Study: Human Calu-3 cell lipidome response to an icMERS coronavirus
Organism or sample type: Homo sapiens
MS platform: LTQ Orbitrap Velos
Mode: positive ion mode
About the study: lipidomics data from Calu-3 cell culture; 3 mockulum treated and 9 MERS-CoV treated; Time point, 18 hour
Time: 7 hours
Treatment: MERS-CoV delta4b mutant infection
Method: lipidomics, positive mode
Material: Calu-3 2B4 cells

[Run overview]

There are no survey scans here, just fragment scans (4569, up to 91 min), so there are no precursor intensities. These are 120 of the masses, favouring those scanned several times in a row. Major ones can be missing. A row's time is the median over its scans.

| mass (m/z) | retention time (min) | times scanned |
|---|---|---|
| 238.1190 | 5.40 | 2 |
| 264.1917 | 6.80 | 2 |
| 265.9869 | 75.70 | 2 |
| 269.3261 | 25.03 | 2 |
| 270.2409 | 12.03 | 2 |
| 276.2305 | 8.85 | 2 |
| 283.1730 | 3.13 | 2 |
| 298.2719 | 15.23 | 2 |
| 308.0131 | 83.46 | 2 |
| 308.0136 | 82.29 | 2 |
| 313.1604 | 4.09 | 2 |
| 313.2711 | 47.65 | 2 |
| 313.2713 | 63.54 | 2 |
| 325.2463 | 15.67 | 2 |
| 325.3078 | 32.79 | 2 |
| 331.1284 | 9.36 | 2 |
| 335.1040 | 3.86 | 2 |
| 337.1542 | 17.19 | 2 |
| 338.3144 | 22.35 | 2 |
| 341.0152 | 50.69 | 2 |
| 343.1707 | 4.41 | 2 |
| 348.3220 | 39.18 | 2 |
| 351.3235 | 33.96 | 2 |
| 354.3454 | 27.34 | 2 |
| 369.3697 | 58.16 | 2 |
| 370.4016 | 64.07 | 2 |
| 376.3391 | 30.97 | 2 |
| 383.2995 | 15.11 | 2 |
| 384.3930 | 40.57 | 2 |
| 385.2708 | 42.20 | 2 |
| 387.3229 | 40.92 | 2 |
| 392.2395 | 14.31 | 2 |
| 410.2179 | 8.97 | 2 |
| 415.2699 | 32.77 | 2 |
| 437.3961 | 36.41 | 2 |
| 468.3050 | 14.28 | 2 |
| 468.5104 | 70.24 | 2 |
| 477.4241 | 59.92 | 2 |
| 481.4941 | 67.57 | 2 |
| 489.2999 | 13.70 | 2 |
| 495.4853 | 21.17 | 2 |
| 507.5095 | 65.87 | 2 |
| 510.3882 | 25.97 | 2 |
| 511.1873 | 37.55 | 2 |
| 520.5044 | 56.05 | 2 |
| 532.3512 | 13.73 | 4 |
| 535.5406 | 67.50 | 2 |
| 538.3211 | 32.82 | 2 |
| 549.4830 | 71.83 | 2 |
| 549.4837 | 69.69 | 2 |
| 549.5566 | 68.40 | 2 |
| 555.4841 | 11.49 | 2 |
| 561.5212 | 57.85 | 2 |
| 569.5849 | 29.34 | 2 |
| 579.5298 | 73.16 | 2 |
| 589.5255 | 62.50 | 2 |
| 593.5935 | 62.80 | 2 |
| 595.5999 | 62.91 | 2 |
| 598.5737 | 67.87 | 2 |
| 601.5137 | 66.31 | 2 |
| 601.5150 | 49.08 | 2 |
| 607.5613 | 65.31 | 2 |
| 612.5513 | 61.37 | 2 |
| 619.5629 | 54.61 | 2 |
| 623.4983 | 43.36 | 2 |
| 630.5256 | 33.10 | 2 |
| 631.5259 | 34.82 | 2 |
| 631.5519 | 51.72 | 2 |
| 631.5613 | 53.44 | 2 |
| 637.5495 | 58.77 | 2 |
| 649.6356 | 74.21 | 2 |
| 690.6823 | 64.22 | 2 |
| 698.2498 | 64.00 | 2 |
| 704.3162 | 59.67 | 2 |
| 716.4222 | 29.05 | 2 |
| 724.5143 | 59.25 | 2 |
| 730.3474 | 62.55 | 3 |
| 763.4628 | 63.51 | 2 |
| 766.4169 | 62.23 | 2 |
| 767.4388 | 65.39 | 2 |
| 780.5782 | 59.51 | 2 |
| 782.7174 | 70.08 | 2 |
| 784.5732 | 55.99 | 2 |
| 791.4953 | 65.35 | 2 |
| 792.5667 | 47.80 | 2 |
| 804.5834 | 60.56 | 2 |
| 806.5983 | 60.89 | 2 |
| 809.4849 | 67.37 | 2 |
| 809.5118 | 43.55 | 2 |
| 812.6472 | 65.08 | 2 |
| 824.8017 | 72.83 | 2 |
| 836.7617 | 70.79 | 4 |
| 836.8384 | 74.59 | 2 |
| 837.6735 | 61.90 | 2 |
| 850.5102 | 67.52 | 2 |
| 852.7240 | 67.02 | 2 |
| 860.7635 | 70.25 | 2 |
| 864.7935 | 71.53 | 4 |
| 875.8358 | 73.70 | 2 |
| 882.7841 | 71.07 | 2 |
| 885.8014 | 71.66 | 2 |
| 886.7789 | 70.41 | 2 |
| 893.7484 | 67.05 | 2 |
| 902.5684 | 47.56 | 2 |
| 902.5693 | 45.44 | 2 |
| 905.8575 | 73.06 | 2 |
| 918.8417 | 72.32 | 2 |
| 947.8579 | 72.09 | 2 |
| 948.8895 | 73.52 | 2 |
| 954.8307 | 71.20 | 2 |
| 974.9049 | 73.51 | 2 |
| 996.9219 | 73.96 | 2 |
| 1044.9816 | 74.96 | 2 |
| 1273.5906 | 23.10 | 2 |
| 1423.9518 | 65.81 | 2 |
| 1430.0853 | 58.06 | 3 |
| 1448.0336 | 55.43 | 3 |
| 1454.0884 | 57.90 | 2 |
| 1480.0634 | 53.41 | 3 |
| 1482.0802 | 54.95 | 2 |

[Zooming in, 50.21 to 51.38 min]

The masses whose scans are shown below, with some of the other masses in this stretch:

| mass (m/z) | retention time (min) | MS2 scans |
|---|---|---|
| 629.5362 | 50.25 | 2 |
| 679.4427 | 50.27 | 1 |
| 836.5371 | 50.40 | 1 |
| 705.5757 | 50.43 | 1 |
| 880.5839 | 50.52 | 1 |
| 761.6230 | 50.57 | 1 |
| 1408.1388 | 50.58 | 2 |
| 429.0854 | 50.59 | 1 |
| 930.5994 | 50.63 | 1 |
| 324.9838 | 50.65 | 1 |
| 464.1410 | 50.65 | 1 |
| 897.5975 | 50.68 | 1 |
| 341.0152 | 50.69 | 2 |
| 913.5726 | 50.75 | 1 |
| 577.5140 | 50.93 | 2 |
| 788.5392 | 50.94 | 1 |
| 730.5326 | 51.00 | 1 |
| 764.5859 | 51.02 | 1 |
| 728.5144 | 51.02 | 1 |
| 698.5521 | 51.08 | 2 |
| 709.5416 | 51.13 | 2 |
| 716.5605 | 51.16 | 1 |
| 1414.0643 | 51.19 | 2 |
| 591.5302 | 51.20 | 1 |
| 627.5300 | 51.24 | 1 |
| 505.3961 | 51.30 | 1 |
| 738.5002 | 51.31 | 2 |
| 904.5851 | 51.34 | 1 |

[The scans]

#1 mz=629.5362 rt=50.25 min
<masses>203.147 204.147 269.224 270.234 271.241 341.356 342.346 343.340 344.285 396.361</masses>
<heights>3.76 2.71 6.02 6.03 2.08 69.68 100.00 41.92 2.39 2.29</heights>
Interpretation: Tentative composition C41H71O4+. The selected precursor is its M+2 isotope peak.

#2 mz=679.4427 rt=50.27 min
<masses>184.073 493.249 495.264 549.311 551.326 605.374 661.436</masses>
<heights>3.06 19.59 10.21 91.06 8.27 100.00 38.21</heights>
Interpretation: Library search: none. Formula candidates: C44H59N2O4+, score 0.47. Precursor loses H2O to 661.436.

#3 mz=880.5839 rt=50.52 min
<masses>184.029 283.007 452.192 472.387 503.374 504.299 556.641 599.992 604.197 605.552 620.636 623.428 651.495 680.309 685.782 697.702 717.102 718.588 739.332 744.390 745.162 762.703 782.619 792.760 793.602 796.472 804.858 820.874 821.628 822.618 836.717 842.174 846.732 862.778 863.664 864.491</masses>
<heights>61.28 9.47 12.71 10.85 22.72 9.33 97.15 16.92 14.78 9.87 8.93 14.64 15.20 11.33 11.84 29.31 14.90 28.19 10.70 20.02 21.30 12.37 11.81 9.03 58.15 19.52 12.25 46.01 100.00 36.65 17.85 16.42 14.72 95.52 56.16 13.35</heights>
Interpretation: Tentative composition C45H87NO13P+. This scan alone may not settle the call.

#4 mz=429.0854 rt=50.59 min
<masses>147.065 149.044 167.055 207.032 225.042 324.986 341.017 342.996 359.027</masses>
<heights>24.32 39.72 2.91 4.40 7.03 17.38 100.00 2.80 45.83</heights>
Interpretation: Likely siloxane background ion. Estimated probability 0.95.

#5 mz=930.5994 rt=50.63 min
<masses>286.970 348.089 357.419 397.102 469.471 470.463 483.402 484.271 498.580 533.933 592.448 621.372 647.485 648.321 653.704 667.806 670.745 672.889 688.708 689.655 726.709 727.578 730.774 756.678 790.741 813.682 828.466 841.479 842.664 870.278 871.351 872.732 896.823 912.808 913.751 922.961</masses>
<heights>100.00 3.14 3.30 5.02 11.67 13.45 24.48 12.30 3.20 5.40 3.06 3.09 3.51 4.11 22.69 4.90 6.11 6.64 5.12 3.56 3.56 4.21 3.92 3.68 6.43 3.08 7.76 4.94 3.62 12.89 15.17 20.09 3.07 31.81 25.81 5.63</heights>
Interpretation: Tentative composition C49H89NO13P+. This scan alone may not settle the call.

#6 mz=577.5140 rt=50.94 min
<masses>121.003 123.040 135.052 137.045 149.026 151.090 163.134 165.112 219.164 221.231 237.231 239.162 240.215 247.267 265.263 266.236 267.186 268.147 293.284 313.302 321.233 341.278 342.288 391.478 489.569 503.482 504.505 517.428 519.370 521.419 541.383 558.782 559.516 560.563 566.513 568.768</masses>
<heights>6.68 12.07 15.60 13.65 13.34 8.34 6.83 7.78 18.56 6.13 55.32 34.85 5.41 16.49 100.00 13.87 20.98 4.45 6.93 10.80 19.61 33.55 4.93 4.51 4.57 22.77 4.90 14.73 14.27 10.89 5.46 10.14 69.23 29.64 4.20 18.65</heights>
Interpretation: Composition C37H69O4+; not identified further. This scan alone may not settle the call.

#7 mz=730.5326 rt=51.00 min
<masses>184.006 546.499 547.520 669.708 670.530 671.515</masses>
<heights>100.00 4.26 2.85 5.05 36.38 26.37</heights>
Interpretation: Tentative composition C40H77NO8P+. This scan alone may not settle the call. Estimated probability 0.76.
Peak formulas, by exact mass: 546.499: C32H69NO3P+

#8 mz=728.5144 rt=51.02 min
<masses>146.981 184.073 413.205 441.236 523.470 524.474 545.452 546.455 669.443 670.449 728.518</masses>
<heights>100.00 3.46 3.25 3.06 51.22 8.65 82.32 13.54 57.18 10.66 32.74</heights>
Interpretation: Ion C38H76NNaO8P+, likely [M+Na]+ of C38H76NO8P; structure open. Estimated probability 0.90.
Peak formulas, by exact mass: 146.981: C2H5NaO4P+; 545.452: C33H62NaO4+; 669.443: C35H67NaO8P+; 728.518: C38H76NNaO8P+ precursor

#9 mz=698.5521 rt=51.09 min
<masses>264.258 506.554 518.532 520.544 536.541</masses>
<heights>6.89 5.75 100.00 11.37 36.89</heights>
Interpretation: Composition C40H76NO8+; not identified further. This scan alone may not settle the call.

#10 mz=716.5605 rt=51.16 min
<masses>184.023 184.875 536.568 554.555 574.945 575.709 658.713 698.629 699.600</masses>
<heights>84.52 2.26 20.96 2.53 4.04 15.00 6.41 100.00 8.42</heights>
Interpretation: Tentative composition C40H78NO9+. This scan alone may not settle the call. Some main peaks are unassigned, so the spectrum may be mixed.

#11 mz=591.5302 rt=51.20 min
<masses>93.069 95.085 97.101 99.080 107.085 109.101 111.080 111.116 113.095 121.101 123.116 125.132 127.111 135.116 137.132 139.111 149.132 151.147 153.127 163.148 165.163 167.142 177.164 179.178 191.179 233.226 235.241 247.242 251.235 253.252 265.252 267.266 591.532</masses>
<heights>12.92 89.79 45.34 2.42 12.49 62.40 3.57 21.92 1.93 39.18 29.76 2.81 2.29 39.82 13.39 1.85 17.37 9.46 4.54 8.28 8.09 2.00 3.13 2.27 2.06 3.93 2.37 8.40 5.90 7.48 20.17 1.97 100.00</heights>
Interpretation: Composition C38H71O4+; not identified further. Estimated probability 1.00. Class: Glycerolipids.
Peak formulas, by exact mass: 93.069: C7H9+; 95.085: C7H11+; 97.101: C7H13+; 107.085: C8H11+; 109.101: C8H13+; 111.116: C8H15+; 121.101: C9H13+; 123.116: C9H15+; 135.116: C10H15+; 137.132: C10H17+; 149.132: C11H17+; 151.147: C11H19+; 153.127: C10H17O+; 163.148: C12H19+; 165.163: C12H21+; 233.226: C17H29+; 247.242: C18H31+; 251.235: C17H31O+; 253.252: C17H33O+; 265.252: C18H33O+; 591.532: C38H71O4+ precursor

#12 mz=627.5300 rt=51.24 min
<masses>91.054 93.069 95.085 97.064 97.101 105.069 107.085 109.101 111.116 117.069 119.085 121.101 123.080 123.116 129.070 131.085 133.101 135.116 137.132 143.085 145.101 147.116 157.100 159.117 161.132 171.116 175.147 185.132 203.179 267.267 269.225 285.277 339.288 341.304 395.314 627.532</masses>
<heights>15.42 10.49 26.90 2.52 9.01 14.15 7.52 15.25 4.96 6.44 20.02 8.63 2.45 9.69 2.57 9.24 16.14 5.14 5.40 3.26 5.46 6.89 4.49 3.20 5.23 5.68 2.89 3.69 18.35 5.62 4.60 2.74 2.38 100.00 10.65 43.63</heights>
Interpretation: Tentative composition C41H71O4+.
Peak formulas, by exact mass: 91.054: C7H7+; 93.069: C7H9+; 95.085: C7H11+; 97.101: C7H13+; 105.069: C8H9+; 107.085: C8H11+; 109.101: C8H13+; 111.116: C8H15+; 117.069: C9H9+; 119.085: C9H11+; 121.101: C9H13+; 123.116: C9H15+; 131.085: C10H11+; 133.101: C10H13+; 135.116: C10H15+; 137.132: C10H17+; 145.101: C11H13+; 147.116: C11H15+; 157.100: C12H13+; 161.132: C12H17+; 171.116: C13H15+; 203.179: C15H23+; 267.267: C18H35O+; 269.225: C20H29+; 341.304: C21H41O3+; 395.314: C24H43O4+; 627.532: C41H71O4+ precursor

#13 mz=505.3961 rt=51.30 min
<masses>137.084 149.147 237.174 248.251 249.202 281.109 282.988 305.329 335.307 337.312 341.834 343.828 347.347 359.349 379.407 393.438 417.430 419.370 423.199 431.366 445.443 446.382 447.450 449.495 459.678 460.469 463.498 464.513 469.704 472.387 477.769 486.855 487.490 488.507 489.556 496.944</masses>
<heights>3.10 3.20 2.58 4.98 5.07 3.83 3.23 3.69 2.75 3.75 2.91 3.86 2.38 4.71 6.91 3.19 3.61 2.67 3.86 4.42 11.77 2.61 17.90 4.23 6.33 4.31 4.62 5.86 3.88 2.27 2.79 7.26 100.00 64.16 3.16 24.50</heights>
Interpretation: Composition C30H53N2O4+; not identified further. This scan alone may not settle the call. Some main peaks are unassigned, so the spectrum may be mixed.

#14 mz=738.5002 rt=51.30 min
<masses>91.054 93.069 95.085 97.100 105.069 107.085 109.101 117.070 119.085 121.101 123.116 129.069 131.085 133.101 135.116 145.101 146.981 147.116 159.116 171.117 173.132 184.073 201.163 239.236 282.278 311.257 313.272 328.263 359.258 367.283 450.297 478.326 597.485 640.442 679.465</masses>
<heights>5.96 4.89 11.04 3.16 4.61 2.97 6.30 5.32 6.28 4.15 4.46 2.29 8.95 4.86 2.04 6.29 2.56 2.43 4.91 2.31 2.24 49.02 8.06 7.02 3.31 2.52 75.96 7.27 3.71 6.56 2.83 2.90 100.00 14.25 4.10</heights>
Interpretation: Composition C41H73NO8P+; not identified further. Estimated probability 1.00.
Peak formulas, by exact mass: 91.054: C7H7+; 93.069: C7H9+; 95.085: C7H11+; 105.069: C8H9+; 109.101: C8H13+; 117.070: C9H9+; 119.085: C9H11+; 121.101: C9H13+; 123.116: C9H15+; 131.085: C10H11+; 133.101: C10H13+; 145.101: C11H13+; 159.116: C12H15+; 184.073: C5H15NO4P+; 201.163: C15H21+; 239.236: C16H31O+; 313.272: C19H37O3+; 328.263: C22H34NO+; 367.283: C22H39O4+; 597.485: C39H65O4+; 640.442: C36H65O7P+•; 679.465: C39H68O7P+

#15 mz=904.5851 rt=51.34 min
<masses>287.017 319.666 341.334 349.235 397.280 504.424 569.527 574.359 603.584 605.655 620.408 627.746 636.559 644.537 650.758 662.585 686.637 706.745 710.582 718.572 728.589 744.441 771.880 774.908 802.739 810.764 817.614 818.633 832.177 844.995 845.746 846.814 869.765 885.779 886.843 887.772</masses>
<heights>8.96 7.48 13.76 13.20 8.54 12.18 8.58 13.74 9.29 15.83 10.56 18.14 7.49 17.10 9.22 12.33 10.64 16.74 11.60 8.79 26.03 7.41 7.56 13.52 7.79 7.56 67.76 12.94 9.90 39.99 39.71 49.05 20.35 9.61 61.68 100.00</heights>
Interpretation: Tentative composition C47H87NO13P+. Some main peaks are unassigned, so the spectrum may be mixed.

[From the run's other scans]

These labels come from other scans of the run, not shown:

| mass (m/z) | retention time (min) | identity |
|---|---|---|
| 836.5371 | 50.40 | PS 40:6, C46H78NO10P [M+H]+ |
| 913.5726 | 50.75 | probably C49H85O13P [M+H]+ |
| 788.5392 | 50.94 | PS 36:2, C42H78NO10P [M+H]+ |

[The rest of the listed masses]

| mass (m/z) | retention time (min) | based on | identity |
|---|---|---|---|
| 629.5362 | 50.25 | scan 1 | perhaps an isotope peak of C41H71O4+ |
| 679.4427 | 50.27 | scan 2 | not assigned |
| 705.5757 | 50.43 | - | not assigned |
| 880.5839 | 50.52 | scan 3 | tentatively C45H87NO13P+ |
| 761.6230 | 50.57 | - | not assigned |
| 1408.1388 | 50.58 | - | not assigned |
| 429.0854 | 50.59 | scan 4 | probably a siloxane background ion |
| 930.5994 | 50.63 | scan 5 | tentatively C49H89NO13P+ |
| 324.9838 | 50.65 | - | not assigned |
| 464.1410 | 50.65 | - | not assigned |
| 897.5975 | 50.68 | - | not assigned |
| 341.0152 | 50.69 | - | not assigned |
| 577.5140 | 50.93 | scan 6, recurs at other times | probably C37H69O4+ (perhaps background, or a peak's tail) |
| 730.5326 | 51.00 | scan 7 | tentatively C40H77NO8P+ |
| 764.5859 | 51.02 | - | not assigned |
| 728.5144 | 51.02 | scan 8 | probably C38H76NO8P [M+Na]+ |
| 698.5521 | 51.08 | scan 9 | probably C40H76NO8+ |
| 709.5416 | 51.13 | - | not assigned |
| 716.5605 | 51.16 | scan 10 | tentatively C40H78NO9+ (the spectrum may be mixed) |
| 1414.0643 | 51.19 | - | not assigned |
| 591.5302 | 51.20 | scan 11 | C38H71O4+ |
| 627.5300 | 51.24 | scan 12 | tentatively C41H71O4+ |
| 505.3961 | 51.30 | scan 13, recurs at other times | probably C30H53N2O4+ (the spectrum may be mixed) (perhaps background, or a peak's tail) |
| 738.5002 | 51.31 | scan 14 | C41H73NO8P+ |
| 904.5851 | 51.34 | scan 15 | tentatively C47H87NO13P+ (the spectrum may be mixed) |